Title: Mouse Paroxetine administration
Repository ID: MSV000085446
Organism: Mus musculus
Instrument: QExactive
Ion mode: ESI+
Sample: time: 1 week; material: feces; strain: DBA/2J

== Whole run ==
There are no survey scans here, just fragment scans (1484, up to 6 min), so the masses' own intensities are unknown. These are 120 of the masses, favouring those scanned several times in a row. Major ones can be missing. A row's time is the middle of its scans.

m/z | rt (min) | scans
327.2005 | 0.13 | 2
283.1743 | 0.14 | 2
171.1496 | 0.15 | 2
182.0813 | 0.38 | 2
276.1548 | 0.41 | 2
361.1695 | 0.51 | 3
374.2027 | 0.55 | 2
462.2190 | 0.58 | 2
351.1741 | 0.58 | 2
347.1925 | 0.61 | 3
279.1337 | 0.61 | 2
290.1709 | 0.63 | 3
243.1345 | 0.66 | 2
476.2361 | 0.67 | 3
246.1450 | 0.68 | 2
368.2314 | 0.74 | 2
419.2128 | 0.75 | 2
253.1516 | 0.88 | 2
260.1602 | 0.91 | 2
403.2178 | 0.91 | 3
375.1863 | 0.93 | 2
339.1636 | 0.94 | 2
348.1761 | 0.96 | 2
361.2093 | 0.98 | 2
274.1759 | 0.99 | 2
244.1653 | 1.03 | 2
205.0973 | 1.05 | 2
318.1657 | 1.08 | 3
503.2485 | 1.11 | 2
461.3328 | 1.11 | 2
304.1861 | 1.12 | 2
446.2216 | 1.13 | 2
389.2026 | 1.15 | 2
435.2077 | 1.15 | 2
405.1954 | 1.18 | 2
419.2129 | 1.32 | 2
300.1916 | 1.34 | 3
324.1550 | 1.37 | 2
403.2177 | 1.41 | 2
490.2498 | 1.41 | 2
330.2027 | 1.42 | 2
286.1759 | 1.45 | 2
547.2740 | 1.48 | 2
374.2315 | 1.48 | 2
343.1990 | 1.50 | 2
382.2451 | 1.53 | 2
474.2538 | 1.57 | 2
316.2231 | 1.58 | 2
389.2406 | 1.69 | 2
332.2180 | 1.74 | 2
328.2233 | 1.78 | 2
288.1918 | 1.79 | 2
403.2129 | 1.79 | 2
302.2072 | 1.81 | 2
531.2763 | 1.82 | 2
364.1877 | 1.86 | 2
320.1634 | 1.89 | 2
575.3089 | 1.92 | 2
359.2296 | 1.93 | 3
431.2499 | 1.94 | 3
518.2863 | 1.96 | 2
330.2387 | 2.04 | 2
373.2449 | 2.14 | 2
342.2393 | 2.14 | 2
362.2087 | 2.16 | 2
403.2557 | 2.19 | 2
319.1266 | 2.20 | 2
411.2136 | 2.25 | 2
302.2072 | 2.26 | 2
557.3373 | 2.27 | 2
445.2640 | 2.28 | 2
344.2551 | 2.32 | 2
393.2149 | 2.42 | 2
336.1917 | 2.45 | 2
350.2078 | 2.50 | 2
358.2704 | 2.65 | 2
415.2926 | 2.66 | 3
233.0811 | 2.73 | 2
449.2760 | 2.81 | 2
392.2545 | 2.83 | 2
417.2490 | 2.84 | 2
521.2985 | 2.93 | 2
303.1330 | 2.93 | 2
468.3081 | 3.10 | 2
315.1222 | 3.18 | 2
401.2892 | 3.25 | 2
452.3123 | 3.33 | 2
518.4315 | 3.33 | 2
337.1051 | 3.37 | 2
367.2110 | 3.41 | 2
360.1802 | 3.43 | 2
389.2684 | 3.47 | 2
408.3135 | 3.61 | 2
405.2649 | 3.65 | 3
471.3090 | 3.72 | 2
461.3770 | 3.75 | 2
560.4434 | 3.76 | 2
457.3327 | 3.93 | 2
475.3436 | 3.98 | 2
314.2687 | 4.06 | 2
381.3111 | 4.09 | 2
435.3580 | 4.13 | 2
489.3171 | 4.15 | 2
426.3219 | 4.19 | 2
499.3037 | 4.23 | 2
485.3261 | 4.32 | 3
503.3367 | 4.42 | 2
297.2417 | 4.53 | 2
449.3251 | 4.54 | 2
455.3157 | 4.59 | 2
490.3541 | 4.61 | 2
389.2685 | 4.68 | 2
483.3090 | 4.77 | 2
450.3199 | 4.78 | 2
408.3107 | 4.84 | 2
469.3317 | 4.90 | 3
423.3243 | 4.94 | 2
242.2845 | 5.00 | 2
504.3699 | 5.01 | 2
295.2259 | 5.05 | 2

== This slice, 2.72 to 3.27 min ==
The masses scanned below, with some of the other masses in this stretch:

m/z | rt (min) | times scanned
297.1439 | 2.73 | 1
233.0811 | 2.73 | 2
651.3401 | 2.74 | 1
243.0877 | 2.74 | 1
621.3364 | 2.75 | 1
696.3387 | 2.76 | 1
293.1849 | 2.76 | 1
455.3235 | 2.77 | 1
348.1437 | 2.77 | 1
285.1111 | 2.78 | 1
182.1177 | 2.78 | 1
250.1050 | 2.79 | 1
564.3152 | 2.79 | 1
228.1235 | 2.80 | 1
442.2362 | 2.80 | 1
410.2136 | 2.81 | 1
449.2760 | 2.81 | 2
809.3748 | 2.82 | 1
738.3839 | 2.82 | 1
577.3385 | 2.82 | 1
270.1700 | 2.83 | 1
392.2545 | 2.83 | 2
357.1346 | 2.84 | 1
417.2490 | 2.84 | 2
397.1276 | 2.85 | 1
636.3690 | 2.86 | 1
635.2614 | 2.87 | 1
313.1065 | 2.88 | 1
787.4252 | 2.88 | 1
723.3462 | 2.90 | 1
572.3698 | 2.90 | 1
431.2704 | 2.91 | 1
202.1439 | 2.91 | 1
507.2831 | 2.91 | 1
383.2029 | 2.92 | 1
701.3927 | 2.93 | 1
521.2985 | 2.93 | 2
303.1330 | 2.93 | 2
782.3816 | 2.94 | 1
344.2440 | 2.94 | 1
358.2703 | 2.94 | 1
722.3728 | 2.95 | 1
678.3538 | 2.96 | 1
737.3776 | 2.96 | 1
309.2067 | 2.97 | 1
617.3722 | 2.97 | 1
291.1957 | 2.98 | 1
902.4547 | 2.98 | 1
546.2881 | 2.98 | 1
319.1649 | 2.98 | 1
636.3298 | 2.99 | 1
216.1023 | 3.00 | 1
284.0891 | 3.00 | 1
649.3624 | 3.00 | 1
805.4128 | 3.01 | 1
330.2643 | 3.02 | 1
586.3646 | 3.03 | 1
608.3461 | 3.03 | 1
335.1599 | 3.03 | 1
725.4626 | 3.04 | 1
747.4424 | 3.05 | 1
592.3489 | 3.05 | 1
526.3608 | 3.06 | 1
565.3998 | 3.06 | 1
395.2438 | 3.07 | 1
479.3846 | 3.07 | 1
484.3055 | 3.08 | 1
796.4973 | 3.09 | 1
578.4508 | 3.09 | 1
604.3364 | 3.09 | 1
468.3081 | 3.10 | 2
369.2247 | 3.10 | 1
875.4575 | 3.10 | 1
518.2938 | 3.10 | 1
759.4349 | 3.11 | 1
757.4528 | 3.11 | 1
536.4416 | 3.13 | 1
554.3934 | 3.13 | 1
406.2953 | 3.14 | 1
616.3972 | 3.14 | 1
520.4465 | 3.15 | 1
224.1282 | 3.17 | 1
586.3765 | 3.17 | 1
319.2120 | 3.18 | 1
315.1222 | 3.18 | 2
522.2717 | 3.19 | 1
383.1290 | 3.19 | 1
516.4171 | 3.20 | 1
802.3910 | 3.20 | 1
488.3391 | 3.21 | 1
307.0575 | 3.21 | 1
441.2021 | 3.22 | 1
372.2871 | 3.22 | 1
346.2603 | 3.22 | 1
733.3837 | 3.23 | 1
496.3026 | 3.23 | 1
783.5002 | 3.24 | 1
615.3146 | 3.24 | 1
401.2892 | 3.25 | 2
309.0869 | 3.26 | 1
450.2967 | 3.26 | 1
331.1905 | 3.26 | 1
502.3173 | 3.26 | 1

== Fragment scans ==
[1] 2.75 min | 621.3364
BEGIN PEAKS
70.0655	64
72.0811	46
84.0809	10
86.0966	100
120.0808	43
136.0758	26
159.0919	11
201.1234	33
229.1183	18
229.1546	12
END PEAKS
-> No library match. Ranked ion formulas (unconfirmed): C30H50N2NaO10+ 0.16. By mass alone: 159.0919 C10H11N2+, 136.0758 C8H10NO+, 86.0966 C5H12N+, 72.0811 C4H10N+, 70.0655 C4H8N+.

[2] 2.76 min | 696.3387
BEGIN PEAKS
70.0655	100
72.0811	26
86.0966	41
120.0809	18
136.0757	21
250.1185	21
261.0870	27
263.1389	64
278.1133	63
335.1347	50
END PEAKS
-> Fragment formulas: 278.1133 C13H16N3O4+, 263.1389 C14H19N2O3+, 261.0870 C13H13N2O4+, 86.0966 C5H12N+, 72.0811 C4H10N+, 70.0655 C4H8N+. Ion formula probably C34H46N7O9+. Confidence 0.67.
Structure candidates for C34H45N7O9 [M+H]+, most likely first:
- 0.12 CC(C)C(NC(=O)CNC(=O)C(Cc1ccc(O)cc1)NC(=O)C(N)CC(N)=O)C(=O)N1CCCC1C(=O)NC(Cc1ccccc1)C(=O)O (in silico)
- 0.88 something else

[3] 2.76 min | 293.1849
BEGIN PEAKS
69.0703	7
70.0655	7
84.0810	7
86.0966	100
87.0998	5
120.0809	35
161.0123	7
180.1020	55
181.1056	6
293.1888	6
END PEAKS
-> Fragment formulas: 180.1020 C10H14NO2+, 86.0966 C5H12N+, 70.0655 C4H8N+. [M+H]+ of C16H24N2O3; a weak lead is COC(=O)C(Cc1ccccc1)NC(=O)C(N)CC(C)C or something close to it. Confidence 0.68. Class: Carboxylic acids and derivatives.

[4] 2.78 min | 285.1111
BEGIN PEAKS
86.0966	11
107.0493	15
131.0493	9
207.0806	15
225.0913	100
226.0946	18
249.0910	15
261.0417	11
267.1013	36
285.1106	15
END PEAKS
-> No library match. Ranked ion formulas (unconfirmed): C12H18ClN4O2+ 0.09. Mass differences fit H2O to 267.1013, 2 H2O to 249.0910, C2H4O2 to 225.0913. By mass alone: 107.0493 C7H7O+, 86.0966 C5H12N+.

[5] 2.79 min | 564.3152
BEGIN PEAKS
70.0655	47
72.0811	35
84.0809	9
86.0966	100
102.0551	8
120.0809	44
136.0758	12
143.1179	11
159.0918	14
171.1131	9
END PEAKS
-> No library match. Formula: undetermined. By mass alone: 159.0918 C10H11N2+, 136.0758 C8H10NO+, 86.0966 C5H12N+, 72.0811 C4H10N+, 70.0655 C4H8N+.

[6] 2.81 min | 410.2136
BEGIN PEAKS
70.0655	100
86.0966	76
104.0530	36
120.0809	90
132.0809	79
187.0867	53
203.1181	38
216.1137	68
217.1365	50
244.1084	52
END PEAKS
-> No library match. Formula: undetermined. By mass alone: 132.0809 C9H10N+, 86.0966 C5H12N+, 70.0655 C4H8N+.

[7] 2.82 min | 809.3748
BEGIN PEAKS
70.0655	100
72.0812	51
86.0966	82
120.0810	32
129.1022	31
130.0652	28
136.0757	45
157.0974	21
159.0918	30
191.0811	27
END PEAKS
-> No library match. Formula: undetermined. By mass alone: 159.0918 C10H11N2+, 130.0652 C9H8N+, 86.0966 C5H12N+, 72.0812 C4H10N+, 70.0655 C4H8N+.

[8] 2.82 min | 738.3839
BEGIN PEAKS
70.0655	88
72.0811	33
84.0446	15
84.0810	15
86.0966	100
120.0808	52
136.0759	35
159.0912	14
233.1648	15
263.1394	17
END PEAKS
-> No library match. Formula: undetermined. By mass alone: 136.0759 C8H10NO+, 86.0966 C5H12N+, 84.0446 C4H6NO+, 72.0811 C4H10N+, 70.0655 C4H8N+.

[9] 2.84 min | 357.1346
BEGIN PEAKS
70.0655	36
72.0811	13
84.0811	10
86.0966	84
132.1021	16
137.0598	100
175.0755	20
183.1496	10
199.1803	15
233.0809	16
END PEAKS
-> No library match. Ranked ion formulas (unconfirmed): C14H27Cl2N2O4+ 0.12. By mass alone: 132.1021 C6H14NO2+, 86.0966 C5H12N+, 84.0811 C5H10N+, 72.0811 C4H10N+, 70.0655 C4H8N+.

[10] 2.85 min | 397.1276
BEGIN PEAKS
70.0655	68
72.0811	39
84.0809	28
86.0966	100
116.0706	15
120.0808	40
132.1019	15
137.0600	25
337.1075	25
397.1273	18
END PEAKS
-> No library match. Ranked ion formulas (unconfirmed): C14H25N2O9S+ 0.78. If right, neutral C14H24N2O9S, [M+H]+. Under C14H25N2O9S+: assigned ions: 86.0966 C5H12N+, 84.0809 C5H10N+, 72.0811 C4H10N+, 70.0655 C4H8N+. Mass differences fit C2H4O2 to 337.1075.

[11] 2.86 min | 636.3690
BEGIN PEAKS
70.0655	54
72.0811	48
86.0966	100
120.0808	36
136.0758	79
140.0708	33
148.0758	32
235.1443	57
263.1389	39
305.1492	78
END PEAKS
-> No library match. Formula: undetermined. By mass alone: 140.0708 C7H10NO2+, 136.0758 C8H10NO+, 86.0966 C5H12N+, 72.0811 C4H10N+, 70.0655 C4H8N+.

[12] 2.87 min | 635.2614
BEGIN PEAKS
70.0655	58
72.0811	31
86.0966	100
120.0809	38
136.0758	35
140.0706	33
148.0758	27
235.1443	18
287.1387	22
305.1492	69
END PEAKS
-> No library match. Formula: undetermined. By mass alone: 136.0758 C8H10NO+, 86.0966 C5H12N+, 72.0811 C4H10N+, 70.0655 C4H8N+.

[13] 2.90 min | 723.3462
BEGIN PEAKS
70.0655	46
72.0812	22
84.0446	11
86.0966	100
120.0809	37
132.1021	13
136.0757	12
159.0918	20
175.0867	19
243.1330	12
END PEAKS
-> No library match. Formula: undetermined. By mass alone: 159.0918 C10H11N2+, 132.1021 C6H14NO2+, 86.0966 C5H12N+, 72.0812 C4H10N+, 70.0655 C4H8N+.

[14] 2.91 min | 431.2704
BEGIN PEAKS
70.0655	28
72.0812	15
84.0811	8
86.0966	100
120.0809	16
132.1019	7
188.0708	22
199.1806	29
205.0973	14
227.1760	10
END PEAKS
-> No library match. Ranked ion formulas (unconfirmed): C28H35N2O2+ 0.20. By mass alone: 86.0966 C5H12N+, 84.0811 C5H10N+, 72.0812 C4H10N+, 70.0655 C4H8N+.

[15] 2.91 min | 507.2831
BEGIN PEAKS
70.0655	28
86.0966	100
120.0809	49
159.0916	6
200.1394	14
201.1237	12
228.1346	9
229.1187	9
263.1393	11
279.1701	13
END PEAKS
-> Fragments: 279.1701 C15H23N2O3+, 200.1394 C9H18N3O2+, 86.0966 C5H12N+, 70.0655 C4H8N+. Likely formula C25H38N4O7 ([M+H]+, ion C25H39N4O7+). Confidence 0.80.

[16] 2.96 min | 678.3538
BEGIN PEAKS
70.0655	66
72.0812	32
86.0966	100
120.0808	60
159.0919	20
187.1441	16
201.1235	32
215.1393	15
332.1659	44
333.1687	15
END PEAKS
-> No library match. Formula: undetermined. By mass alone: 159.0919 C10H11N2+, 86.0966 C5H12N+, 72.0812 C4H10N+, 70.0655 C4H8N+.

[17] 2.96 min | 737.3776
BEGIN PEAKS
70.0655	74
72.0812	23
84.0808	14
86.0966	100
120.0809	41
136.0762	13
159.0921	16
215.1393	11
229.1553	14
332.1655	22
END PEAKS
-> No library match. Formula: undetermined. By mass alone: 159.0921 C10H11N2+, 86.0966 C5H12N+, 84.0808 C5H10N+, 72.0812 C4H10N+, 70.0655 C4H8N+.

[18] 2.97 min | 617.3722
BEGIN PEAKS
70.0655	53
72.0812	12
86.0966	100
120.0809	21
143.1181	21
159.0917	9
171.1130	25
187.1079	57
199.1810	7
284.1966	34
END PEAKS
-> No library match. Formula: undetermined. By mass alone: 171.1130 C8H15N2O2+, 143.1181 C7H15N2O+, 86.0966 C5H12N+, 72.0812 C4H10N+, 70.0655 C4H8N+.

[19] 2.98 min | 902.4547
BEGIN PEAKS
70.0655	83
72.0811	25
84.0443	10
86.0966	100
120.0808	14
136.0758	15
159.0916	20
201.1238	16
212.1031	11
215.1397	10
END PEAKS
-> Ion formula probably C48H64N5O12+. This ion alone may not settle the call. Confidence 0.73.

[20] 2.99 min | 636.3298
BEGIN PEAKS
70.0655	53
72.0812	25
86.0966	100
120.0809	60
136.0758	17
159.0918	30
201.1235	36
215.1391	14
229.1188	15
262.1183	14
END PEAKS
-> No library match. Formula: undetermined. By mass alone: 159.0918 C10H11N2+, 136.0758 C8H10NO+, 86.0966 C5H12N+, 72.0812 C4H10N+, 70.0655 C4H8N+.

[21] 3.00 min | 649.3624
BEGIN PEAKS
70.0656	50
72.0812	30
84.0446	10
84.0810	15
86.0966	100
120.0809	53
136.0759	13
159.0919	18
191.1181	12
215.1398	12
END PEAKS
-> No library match. Formula: undetermined. By mass alone: 159.0919 C10H11N2+, 86.0966 C5H12N+, 84.0810 C5H10N+, 72.0812 C4H10N+, 70.0656 C4H8N+.

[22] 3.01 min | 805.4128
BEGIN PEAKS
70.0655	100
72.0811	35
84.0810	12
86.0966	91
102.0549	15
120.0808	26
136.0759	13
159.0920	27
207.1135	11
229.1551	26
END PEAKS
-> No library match. Formula: undetermined. By mass alone: 159.0920 C10H11N2+, 102.0549 C4H8NO2+, 86.0966 C5H12N+, 72.0811 C4H10N+, 70.0655 C4H8N+.

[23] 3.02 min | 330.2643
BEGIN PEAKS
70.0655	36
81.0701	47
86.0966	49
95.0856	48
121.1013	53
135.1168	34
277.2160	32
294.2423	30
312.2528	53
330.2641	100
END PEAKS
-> Peaks explained: 312.2528 C18H34NO3+, 121.1013 C9H13+, 86.0966 C5H12N+. Likely formula C18H35NO4 ([M+H]+, ion C18H36NO4+). Confidence 0.77.

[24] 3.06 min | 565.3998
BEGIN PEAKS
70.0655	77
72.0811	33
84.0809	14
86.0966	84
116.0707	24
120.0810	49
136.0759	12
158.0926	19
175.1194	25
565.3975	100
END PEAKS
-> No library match. Ranked ion formulas (unconfirmed): C27H57N4O6S+ 0.10. By mass alone: 158.0926 C6H12N3O2+, 116.0707 C5H10NO2+, 86.0966 C5H12N+, 72.0811 C4H10N+, 70.0655 C4H8N+.

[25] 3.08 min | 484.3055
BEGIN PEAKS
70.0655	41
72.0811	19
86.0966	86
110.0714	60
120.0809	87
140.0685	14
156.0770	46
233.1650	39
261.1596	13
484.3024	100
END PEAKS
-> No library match. Formula: undetermined. By mass alone: 156.0770 C6H10N3O2+, 110.0714 C5H8N3+, 86.0966 C5H12N+, 72.0811 C4H10N+, 70.0655 C4H8N+.

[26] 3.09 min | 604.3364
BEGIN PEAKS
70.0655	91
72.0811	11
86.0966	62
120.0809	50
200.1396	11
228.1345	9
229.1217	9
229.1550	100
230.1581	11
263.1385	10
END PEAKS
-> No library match. Formula: undetermined. By mass alone: 86.0966 C5H12N+, 72.0811 C4H10N+, 70.0655 C4H8N+.

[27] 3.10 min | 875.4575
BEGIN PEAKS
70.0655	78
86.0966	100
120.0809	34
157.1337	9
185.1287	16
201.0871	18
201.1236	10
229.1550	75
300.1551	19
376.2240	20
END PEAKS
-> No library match. Formula: undetermined. By mass alone: 157.1337 C8H17N2O+, 86.0966 C5H12N+, 70.0655 C4H8N+.

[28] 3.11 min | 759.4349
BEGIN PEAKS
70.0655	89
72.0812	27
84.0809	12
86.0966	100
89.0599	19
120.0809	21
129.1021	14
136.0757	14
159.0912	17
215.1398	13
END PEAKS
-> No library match. Formula: undetermined. By mass alone: 159.0912 C10H11N2+, 89.0599 C4H9O2+, 86.0966 C5H12N+, 72.0812 C4H10N+, 70.0655 C4H8N+.

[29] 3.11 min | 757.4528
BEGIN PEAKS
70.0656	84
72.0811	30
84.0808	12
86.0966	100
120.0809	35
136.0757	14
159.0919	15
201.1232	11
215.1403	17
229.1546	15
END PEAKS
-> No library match. Formula: undetermined. By mass alone: 159.0919 C10H11N2+, 86.0966 C5H12N+, 84.0808 C5H10N+, 72.0811 C4H10N+, 70.0656 C4H8N+.

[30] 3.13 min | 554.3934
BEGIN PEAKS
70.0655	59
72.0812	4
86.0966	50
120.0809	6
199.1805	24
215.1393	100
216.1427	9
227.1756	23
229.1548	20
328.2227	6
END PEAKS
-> Assigned ions: 215.1393 C10H19N2O3+, 199.1805 C11H23N2O+, 86.0966 C5H12N+, 70.0655 C4H8N+. Likely formula C28H51N5O6 ([M+H]+, ion C28H52N5O6+). Confidence 0.97. Class: Polypeptides.

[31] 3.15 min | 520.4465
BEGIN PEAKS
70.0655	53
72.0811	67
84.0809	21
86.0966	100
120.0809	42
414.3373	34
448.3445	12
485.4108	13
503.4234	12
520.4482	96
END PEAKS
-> Fragments: 503.4234 C31H55N2O3+, 485.4108 C31H53N2O2+, 86.0966 C5H12N+, 84.0809 C5H10N+, 72.0811 C4H10N+, 70.0655 C4H8N+. Ion formula probably C31H58N3O3+. Confidence 0.74.

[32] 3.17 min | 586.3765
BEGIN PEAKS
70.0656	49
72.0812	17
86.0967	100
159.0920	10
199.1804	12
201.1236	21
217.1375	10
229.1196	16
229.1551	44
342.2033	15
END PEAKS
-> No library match. Formula: undetermined. By mass alone: 159.0920 C10H11N2+, 86.0967 C5H12N+, 72.0812 C4H10N+, 70.0656 C4H8N+.

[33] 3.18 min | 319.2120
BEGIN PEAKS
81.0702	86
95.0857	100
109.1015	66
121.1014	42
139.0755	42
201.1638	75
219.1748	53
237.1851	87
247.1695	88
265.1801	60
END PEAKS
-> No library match. Formula: undetermined. Mass differences fit 3 H2O to 265.1801. By mass alone: 109.1015 C8H13+, 95.0857 C7H11+, 81.0702 C6H9+.

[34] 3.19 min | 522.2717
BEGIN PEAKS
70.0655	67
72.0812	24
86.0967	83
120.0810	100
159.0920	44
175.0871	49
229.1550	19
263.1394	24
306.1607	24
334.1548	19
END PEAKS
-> Peaks explained: 306.1607 C19H20N3O+, 263.1394 C14H19N2O3+, 175.0871 C10H11N2O+, 159.0920 C10H11N2+, 86.0967 C5H12N+, 70.0655 C4H8N+. Likely formula C28H35N5O5 ([M+H]+, ion C28H36N5O5+). Confidence 0.71.

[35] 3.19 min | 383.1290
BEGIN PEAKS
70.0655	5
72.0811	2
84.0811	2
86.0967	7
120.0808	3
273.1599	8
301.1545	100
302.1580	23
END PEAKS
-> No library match. Formula: undetermined. By mass alone: 86.0967 C5H12N+.

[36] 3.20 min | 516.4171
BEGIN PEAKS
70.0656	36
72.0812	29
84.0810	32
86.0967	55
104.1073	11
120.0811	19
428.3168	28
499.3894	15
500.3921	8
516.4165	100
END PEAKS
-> Peaks explained: 499.3894 C31H51N2O3+, 428.3168 C27H42NO3+, 86.0967 C5H12N+, 84.0810 C5H10N+, 72.0812 C4H10N+, 70.0656 C4H8N+. Formula only (level 4): ion C31H54N3O3+; adduct uncertain.

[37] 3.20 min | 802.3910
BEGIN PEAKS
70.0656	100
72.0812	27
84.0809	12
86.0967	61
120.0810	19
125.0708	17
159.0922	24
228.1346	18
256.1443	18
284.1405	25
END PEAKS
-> Peaks explained: 86.0967 C5H12N+, 70.0656 C4H8N+. Likely formula C40H51N9O9 ([M+H]+, ion C40H52N9O9+). Confidence 0.88.
Structure candidates for C40H51N9O9 [M+H]+, most likely first:
- 0.12 CC(C)C(NC(=O)C(CCC(N)=O)NC(=O)C(Cc1c[nH]c2ccccc12)NC(=O)C1CCCN1C(=O)C(Cc1c[nH]c2ccccc12)NC(=O)C(N)CO)C(=O)O (in silico)
- 0.88 something else

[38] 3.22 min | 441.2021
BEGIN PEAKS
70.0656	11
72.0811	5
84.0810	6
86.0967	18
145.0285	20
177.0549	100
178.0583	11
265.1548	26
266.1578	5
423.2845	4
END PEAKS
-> Assigned product ions: 265.1548 C14H21N2O3+, 177.0549 C10H9O3+, 145.0285 C9H5O2+. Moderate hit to Diferuloyl putrescine, COc1cc(C=CC(=O)NCCCCNC(=O)C=Cc2ccc(O)c(OC)c2)ccc1O; C24H28N2O6 as [M+H]+. The formula is firmer than the structure.

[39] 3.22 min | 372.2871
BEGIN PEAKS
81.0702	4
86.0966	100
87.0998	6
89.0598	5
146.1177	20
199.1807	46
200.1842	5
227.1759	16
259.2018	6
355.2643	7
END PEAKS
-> Fragment formulas: 259.2018 C13H27N2O3+, 227.1759 C12H23N2O2+, 199.1807 C11H23N2O+, 146.1177 C7H16NO2+, 86.0966 C5H12N+, 81.0702 C6H9+. Likely formula C19H37N3O4 ([M+H]+, ion C19H38N3O4+). Confidence 0.96.

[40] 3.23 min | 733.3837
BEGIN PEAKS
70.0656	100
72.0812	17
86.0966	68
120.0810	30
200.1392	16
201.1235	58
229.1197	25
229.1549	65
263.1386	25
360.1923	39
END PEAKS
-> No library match. Formula: undetermined. By mass alone: 86.0966 C5H12N+, 72.0812 C4H10N+, 70.0656 C4H8N+.

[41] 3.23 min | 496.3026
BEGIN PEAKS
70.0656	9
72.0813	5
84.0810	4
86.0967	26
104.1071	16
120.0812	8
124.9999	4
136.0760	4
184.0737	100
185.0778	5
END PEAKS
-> Fragment formulas: 184.0737 C5H15NO4P+, 86.0967 C5H12N+. Likely formula C23H46NO8P ([M+H]+, ion C23H47NO8P+). Confidence 0.92. Class: Glycerophospholipids.

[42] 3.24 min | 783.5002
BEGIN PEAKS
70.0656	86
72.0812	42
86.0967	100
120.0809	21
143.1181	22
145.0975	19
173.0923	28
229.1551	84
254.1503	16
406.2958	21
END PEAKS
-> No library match. Formula: undetermined. By mass alone: 173.0923 C7H13N2O3+, 143.1181 C7H15N2O+, 86.0967 C5H12N+, 72.0812 C4H10N+, 70.0656 C4H8N+.

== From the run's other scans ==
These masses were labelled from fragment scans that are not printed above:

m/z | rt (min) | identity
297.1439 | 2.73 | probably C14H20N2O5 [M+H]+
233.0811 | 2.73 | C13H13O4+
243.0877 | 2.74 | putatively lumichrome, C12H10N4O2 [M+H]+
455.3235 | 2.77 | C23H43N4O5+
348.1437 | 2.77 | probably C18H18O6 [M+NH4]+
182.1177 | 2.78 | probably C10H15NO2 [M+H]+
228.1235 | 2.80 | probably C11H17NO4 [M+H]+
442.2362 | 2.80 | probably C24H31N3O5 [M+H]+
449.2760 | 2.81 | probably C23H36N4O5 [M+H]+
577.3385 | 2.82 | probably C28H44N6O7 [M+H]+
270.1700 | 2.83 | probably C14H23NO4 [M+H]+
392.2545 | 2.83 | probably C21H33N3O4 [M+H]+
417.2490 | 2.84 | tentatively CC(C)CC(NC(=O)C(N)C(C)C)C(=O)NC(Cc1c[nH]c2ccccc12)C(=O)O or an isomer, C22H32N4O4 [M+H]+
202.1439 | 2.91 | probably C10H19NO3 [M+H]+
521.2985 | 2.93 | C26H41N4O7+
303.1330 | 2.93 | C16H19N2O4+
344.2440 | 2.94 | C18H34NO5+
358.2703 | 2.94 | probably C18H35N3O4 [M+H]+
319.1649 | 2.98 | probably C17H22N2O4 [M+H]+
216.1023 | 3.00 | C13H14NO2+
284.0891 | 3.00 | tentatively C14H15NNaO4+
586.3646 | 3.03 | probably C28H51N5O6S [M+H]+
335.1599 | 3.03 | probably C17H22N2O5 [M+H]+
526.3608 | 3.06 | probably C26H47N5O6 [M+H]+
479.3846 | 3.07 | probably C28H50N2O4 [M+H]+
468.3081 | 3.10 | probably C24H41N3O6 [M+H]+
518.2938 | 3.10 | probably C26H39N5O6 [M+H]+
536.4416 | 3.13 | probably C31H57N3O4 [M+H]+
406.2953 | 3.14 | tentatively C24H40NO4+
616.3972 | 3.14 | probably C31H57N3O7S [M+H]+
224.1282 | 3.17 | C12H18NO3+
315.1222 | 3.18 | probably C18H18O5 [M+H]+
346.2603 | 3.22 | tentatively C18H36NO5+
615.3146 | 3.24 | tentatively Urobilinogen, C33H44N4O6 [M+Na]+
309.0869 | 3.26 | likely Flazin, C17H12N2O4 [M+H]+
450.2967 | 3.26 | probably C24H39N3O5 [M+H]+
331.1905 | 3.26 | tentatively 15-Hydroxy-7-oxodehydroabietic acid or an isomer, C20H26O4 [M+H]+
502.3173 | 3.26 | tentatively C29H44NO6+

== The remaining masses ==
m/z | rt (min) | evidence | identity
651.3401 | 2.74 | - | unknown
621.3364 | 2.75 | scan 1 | unknown
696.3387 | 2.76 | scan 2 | tentatively C34H46N7O9+
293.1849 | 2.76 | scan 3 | tentatively COC(=O)C(Cc1ccccc1)NC(=O)C(N)CC(C)C or an isomer, C16H24N2O3 [M+H]+
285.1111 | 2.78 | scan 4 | unknown
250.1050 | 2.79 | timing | probably [M+Na]+ of the molecule that gives 228.1235 (C11H17NO4)
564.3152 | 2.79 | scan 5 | unknown
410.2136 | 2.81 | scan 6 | unknown
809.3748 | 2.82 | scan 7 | unknown
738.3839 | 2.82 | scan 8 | unknown
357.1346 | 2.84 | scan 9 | unknown
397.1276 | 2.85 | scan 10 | unknown
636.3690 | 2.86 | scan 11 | unknown
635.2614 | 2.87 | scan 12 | unknown
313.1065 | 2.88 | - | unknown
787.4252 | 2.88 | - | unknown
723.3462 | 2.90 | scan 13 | unknown
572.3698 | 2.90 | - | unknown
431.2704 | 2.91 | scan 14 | unknown
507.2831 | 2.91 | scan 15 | probably C25H38N4O7 [M+H]+
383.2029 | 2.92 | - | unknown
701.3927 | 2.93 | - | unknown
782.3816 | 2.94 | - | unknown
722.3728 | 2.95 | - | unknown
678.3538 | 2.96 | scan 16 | unknown
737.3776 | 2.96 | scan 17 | unknown
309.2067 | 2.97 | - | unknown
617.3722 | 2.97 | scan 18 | unknown
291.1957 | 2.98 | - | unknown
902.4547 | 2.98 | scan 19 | tentatively C48H64N5O12+
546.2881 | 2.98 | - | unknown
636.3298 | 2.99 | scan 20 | unknown
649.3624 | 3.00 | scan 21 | unknown
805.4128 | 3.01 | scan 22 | unknown
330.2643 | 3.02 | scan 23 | probably C18H35NO4 [M+H]+
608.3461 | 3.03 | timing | probably [M+Na]+ of the molecule that gives 586.3646 (C28H51N5O6S)
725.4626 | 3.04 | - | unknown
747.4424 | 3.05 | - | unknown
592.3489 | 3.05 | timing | probably [M+K]+ of the molecule that gives 554.3934 (C28H51N5O6)
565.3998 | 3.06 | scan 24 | unknown
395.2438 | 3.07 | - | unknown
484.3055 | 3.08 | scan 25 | unknown
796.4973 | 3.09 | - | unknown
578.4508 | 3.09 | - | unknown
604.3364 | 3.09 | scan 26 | unknown
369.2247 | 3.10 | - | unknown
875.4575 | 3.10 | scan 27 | unknown
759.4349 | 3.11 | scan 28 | unknown
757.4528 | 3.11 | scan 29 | unknown
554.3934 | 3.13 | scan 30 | probably C28H51N5O6 [M+H]+
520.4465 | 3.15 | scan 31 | tentatively C31H58N3O3+
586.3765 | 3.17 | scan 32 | unknown
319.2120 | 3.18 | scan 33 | unknown
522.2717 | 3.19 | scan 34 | probably C28H35N5O5 [M+H]+
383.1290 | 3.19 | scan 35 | unknown
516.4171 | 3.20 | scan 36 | C31H54N3O3+
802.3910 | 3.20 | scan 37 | probably C40H51N9O9 [M+H]+
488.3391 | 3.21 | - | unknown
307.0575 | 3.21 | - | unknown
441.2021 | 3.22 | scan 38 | tentatively Diferuloyl putrescine or an isomer, C24H28N2O6 [M+H]+
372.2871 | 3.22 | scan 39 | probably C19H37N3O4 [M+H]+
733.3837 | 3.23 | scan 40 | unknown
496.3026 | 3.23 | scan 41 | probably C23H46NO8P [M+H]+
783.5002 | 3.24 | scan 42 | unknown
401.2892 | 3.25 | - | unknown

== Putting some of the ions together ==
- At 2.80 min, 2 masses probably come from one molecule, C11H17NO4: 228.1235 [M+H]+ and 250.1050 [M+Na]+.
- At 3.03 min, 2 masses probably come from one molecule, C28H51N5O6S: 586.3646 [M+H]+ and 608.3461 [M+Na]+.
- At 3.13 min, 2 masses probably come from one molecule, C28H51N5O6: 554.3934 [M+H]+ and 592.3489 [M+K]+.